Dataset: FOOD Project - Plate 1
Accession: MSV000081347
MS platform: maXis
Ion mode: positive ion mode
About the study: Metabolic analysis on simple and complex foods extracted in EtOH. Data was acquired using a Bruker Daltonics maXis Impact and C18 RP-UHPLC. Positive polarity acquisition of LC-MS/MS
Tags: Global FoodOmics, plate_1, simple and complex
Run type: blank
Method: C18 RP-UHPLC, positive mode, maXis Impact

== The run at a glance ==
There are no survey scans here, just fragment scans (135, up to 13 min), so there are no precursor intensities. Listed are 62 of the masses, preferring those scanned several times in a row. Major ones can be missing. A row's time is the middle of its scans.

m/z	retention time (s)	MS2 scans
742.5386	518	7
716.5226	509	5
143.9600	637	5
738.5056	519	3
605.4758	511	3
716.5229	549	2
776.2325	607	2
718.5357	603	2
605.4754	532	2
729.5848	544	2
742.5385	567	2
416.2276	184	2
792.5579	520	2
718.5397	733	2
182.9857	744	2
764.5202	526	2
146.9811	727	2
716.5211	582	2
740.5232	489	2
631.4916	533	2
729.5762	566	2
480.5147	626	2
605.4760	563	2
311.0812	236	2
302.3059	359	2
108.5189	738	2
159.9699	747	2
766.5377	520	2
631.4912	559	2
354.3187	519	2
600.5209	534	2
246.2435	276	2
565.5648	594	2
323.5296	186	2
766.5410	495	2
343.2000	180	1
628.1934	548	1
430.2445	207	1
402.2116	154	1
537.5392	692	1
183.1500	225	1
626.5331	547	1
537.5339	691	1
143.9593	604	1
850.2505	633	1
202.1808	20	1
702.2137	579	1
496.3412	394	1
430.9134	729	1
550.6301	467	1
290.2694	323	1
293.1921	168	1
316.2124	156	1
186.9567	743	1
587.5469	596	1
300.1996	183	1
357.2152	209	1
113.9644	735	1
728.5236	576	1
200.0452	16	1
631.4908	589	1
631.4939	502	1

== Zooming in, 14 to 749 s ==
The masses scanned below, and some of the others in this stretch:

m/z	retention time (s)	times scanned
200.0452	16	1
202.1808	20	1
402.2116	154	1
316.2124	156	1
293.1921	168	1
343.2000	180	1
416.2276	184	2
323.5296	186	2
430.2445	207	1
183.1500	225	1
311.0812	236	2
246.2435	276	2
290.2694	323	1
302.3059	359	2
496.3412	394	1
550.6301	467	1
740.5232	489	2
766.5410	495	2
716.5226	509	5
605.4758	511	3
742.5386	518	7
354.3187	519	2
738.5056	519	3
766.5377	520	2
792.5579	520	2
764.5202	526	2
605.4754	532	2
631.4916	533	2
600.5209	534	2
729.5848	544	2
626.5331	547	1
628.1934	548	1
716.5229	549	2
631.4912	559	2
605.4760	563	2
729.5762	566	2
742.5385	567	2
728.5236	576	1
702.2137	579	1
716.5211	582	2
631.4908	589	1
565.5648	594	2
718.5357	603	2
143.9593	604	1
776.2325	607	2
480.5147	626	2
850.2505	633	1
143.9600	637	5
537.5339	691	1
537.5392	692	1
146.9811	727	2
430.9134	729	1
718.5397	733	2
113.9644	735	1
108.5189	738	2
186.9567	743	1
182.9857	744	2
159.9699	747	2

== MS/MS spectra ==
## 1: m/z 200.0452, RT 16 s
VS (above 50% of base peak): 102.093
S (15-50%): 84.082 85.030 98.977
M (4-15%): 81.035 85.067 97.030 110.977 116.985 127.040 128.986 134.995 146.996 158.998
Unknown.

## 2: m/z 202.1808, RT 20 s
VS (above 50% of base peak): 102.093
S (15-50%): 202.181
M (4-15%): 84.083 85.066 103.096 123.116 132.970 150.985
The ion is C11H24NO2+. A better scan would help confirm this.

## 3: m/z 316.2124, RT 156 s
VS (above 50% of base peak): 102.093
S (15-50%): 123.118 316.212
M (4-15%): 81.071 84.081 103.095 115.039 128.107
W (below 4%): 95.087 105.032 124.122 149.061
Ion C16H30NO5+, likely [M+H]+ of C16H29NO5; structure open.

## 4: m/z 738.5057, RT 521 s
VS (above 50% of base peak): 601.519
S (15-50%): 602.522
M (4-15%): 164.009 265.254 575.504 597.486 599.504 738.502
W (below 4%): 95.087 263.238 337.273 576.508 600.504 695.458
Ion C39H74NNaO8P+, likely [M+Na]+ of C39H74NO8P; structure open. (p = 0.85). Likely class: Glycerophospholipids.
Fragment ions:
- 164.009 C2H8NNaO4P+
- 265.254 C18H33O+
- 597.486 C37H66NaO4+
- 599.504 C37H68NaO4+
- 601.519 C37H70NaO4+
- 738.502 C39H74NNaO8P+ precursor

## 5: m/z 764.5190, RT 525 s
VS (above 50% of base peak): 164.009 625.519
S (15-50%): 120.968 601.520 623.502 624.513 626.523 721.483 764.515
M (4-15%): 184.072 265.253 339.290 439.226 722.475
The ion is C41H76NNaO8P+. (p = 0.98). Likely class: Glycerophospholipids.
Fragment ions:
- 120.968 C2H2O4P+
- 164.009 C2H8NNaO4P+
- 265.253 C18H33O+
- 339.290 C21H39O3+
- 439.226 C23H36O6P+
- 721.483 C39H71NaO8P+ loss of C2H5N
- 722.475 C38H70NNaO8P+ loss of C3H6
- 764.515 C41H76NNaO8P+ precursor

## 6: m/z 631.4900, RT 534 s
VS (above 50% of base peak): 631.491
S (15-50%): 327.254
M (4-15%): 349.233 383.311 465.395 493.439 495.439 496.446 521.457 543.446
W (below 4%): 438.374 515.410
Ion formula probably C37H68NaO6+.
Fragment ions:
- 327.254 C19H35O4+
- 383.311 C21H44NaO4+
- 515.410 C31H56NaO4+
- 631.491 C37H68NaO6+ precursor

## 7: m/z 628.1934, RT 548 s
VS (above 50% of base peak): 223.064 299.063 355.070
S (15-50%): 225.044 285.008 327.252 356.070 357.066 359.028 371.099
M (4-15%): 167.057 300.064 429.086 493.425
Reads as siloxane background ion. (p = 0.95)

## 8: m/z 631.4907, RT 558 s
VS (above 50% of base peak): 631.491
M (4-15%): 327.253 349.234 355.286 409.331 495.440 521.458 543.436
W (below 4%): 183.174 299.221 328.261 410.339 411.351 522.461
Ion formula probably C37H68NaO6+. This spectrum alone may not be enough to confirm it. (p = 0.66).
Fragment ions:
- 183.174 C12H23O+
- 349.234 C19H34NaO4+
- 355.286 C21H39O4+
- 521.458 C33H61O4+
- 543.436 C33H60NaO4+ loss of C4H8O2
- 631.491 C37H68NaO6+ precursor

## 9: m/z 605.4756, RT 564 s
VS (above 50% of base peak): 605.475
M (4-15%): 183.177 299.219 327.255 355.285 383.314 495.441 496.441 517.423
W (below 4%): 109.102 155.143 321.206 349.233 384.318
Ion formula probably C35H66NaO6+.
Fragment ions:
- 109.102 C8H13+
- 155.143 C10H19O+
- 299.219 C15H32NaO4+
- 321.206 C19H29O4+
- 327.255 C19H35O4+
- 349.233 C19H34NaO4+
- 355.285 C21H39O4+
- 605.475 C35H66NaO6+ precursor

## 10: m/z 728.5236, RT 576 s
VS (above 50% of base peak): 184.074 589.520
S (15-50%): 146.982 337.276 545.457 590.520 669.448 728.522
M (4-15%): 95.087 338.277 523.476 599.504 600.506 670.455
Ion formula probably C38H76NNaO8P+. (p = 0.77). Likely class: Glycerophospholipids. A better scan would help confirm this.
Fragment ions:
- 146.982 C2H5NaO4P+
- 600.506 C33H72NNaO4P+
- 669.448 C35H67NaO8P+ loss of C3H9N
- 728.522 C38H76NNaO8P+ precursor

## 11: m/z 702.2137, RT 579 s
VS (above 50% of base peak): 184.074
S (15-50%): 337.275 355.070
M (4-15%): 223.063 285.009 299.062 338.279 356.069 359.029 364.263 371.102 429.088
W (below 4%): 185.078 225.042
Reads as siloxane background ion. (p = 0.95)

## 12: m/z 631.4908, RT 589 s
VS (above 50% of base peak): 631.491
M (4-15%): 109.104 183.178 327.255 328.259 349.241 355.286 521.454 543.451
Ion formula probably C37H68NaO6+.
Fragment ions:
- 327.255 C19H35O4+
- 355.286 C21H39O4+
- 631.491 C37H68NaO6+ precursor

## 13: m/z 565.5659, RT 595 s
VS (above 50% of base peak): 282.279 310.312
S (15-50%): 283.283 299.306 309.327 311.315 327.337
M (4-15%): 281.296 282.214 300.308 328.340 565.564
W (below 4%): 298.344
[M+H]+ of C36H72N2O2; probably N-[2-(hexadecanoylamino)ethyl]octadecanamide, CCCCCCCCCCCCCCCCCC(=O)NCCNC(=O)CCCCCCCCCCCCCCC or a near isomer. (p = 0.73). Likely class: Fatty Acyls.
Fragment ions:
- 281.296 C18H37N2+
- 282.279 C18H36NO+
- 299.306 C18H39N2O+
- 309.327 C20H41N2+
- 310.312 C20H40NO+
- 327.337 C20H43N2O+
- 565.564 C36H73N2O2+ precursor

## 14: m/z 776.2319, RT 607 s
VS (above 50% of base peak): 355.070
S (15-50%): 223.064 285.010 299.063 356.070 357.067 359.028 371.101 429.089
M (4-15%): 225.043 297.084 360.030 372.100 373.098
Reads as siloxane background ion. (p = 0.95)

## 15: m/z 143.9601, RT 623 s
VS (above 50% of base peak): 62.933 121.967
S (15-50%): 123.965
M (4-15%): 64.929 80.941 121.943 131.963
Reads as inorganic or metal-containing ion. (p = 0.80)

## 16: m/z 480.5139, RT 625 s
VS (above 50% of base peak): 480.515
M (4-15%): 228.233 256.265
The ion is C32H66NO+. (p = 0.95).
Fragment ions:
- 228.233 C14H30NO+
- 256.265 C16H34NO+
- 480.515 C32H66NO+ precursor
Ranked candidates for C32H65NO [M+H]+:
- N-octadecyltetradecanamide, CCCCCCCCCCCCCCCCCCNC(=O)CCCCCCCCCCCCC (0.17)
- N-hexadecylhexadecanamide, CCCCCCCCCCCCCCCCNC(=O)CCCCCCCCCCCCCCC (0.06)
- none of these (0.77)

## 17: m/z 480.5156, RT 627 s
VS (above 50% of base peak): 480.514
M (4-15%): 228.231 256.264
Ion formula probably C32H66NO+. (p = 0.83).
Fragment ions:
- 228.231 C14H30NO+
- 256.264 C16H34NO+
- 480.514 C32H66NO+ precursor
Ranked candidates for C32H65NO [M+H]+:
- N-octadecyltetradecanamide, CCCCCCCCCCCCCCCCCCNC(=O)CCCCCCCCCCCCC (0.21)
- N-hexadecylhexadecanamide, CCCCCCCCCCCCCCCCNC(=O)CCCCCCCCCCCCCCC (0.09)
- none of these (0.70)

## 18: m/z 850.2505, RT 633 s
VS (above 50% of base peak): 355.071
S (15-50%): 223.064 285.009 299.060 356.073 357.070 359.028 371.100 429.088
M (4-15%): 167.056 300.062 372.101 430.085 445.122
Reads as siloxane background ion. (p = 0.95)

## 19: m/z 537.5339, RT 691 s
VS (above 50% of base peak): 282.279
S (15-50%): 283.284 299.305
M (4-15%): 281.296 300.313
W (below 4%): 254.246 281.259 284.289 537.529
[M+H]+ of C34H68N2O2; a weak lead is N-[2-(hexadecanoylamino)ethyl]hexadecanamide, CCCCCCCCCCCCCCCC(=O)NCCNC(=O)CCCCCCCCCCCCCCC or something close to it. (p = 0.68).
Fragment ions:
- 281.296 C18H37N2+
- 282.279 C18H36NO+
- 299.305 C18H39N2O+

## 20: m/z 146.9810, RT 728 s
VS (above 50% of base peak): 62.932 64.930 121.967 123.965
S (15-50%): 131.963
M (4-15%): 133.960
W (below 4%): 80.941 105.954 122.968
Reads as inorganic or metal-containing ion. (p = 0.80)

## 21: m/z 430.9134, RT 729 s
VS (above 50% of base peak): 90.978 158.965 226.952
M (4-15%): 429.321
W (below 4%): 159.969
Reads as salt cluster ion. (p = 0.80)

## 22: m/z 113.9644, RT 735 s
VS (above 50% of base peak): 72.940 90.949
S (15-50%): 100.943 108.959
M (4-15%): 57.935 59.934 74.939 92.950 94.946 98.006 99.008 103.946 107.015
Reads as inorganic or metal-containing ion. (p = 0.80)

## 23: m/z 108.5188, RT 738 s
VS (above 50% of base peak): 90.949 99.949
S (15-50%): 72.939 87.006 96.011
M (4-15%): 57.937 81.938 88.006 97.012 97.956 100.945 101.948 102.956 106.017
Reads as inorganic or metal-containing ion. (p = 0.80)

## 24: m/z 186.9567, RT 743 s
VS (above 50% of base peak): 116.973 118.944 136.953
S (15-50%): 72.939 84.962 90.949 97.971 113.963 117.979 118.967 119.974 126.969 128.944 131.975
Reads as inorganic or metal-containing ion. (p = 0.80)

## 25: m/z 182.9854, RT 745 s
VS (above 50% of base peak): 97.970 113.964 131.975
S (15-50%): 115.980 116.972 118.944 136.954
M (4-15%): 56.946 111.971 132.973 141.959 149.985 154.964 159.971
Reads as inorganic or metal-containing ion. (p = 0.80)

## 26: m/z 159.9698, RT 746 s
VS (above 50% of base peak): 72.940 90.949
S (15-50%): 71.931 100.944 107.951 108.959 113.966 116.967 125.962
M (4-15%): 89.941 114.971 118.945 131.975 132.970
Reads as inorganic or metal-containing ion. (p = 0.80)

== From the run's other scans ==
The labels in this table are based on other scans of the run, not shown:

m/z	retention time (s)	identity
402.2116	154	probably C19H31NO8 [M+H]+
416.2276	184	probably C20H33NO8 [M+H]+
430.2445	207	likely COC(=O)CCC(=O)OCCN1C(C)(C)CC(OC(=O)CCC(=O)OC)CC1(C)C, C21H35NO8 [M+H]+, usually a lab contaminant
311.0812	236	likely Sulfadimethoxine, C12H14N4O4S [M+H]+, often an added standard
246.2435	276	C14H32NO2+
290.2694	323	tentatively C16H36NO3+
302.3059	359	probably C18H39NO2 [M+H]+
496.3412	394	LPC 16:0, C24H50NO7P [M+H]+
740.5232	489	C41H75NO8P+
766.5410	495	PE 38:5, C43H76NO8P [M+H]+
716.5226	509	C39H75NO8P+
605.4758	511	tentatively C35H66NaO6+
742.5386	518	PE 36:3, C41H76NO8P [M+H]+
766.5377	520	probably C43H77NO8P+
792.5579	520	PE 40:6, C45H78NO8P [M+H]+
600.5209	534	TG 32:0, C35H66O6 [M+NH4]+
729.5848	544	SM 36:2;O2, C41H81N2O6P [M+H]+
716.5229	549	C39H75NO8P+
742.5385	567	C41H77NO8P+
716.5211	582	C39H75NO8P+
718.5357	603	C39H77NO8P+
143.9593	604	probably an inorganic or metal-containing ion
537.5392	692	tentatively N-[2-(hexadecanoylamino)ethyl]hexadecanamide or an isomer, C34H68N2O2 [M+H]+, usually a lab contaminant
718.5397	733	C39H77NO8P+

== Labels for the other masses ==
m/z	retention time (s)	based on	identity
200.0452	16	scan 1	unlabelled
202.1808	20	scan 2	probably C11H24NO2+
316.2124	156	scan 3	probably C16H29NO5 [M+H]+
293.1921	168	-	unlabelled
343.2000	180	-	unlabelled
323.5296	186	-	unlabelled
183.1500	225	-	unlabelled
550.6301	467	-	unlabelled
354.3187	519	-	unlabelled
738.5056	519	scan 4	probably C39H74NO8P [M+Na]+
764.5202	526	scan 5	C41H76NNaO8P+
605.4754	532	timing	probably [M+Na]+ of the molecule that gives 600.5209 (TG 32:0)
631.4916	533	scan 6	tentatively C37H68NaO6+
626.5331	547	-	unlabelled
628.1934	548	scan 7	probably a siloxane background ion
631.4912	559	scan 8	tentatively C37H68NaO6+
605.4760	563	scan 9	tentatively C35H66NaO6+
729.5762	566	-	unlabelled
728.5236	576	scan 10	tentatively C38H76NNaO8P+
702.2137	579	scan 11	probably a siloxane background ion
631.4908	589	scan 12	tentatively C37H68NaO6+
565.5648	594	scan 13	likely N-[2-(hexadecanoylamino)ethyl]octadecanamide or an isomer, C36H72N2O2 [M+H]+, usually a lab contaminant
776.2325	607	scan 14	probably a siloxane background ion
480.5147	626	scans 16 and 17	C32H66NO+
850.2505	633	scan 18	probably a siloxane background ion
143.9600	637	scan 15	probably an inorganic or metal-containing ion
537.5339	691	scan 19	tentatively N-[2-(hexadecanoylamino)ethyl]hexadecanamide or an isomer, C34H68N2O2 [M+H]+, usually a lab contaminant
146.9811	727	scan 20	probably an inorganic or metal-containing ion
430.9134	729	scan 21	probably a salt cluster ion
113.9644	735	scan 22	probably an inorganic or metal-containing ion
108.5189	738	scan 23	probably an inorganic or metal-containing ion
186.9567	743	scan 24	probably an inorganic or metal-containing ion
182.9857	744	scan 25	probably an inorganic or metal-containing ion
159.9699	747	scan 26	probably an inorganic or metal-containing ion

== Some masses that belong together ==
- At 534 s, 2 masses probably come from one molecule, TG 32:0 (C35H66O6): 600.5209 [M+NH4]+ and 605.4754 [M+Na]+.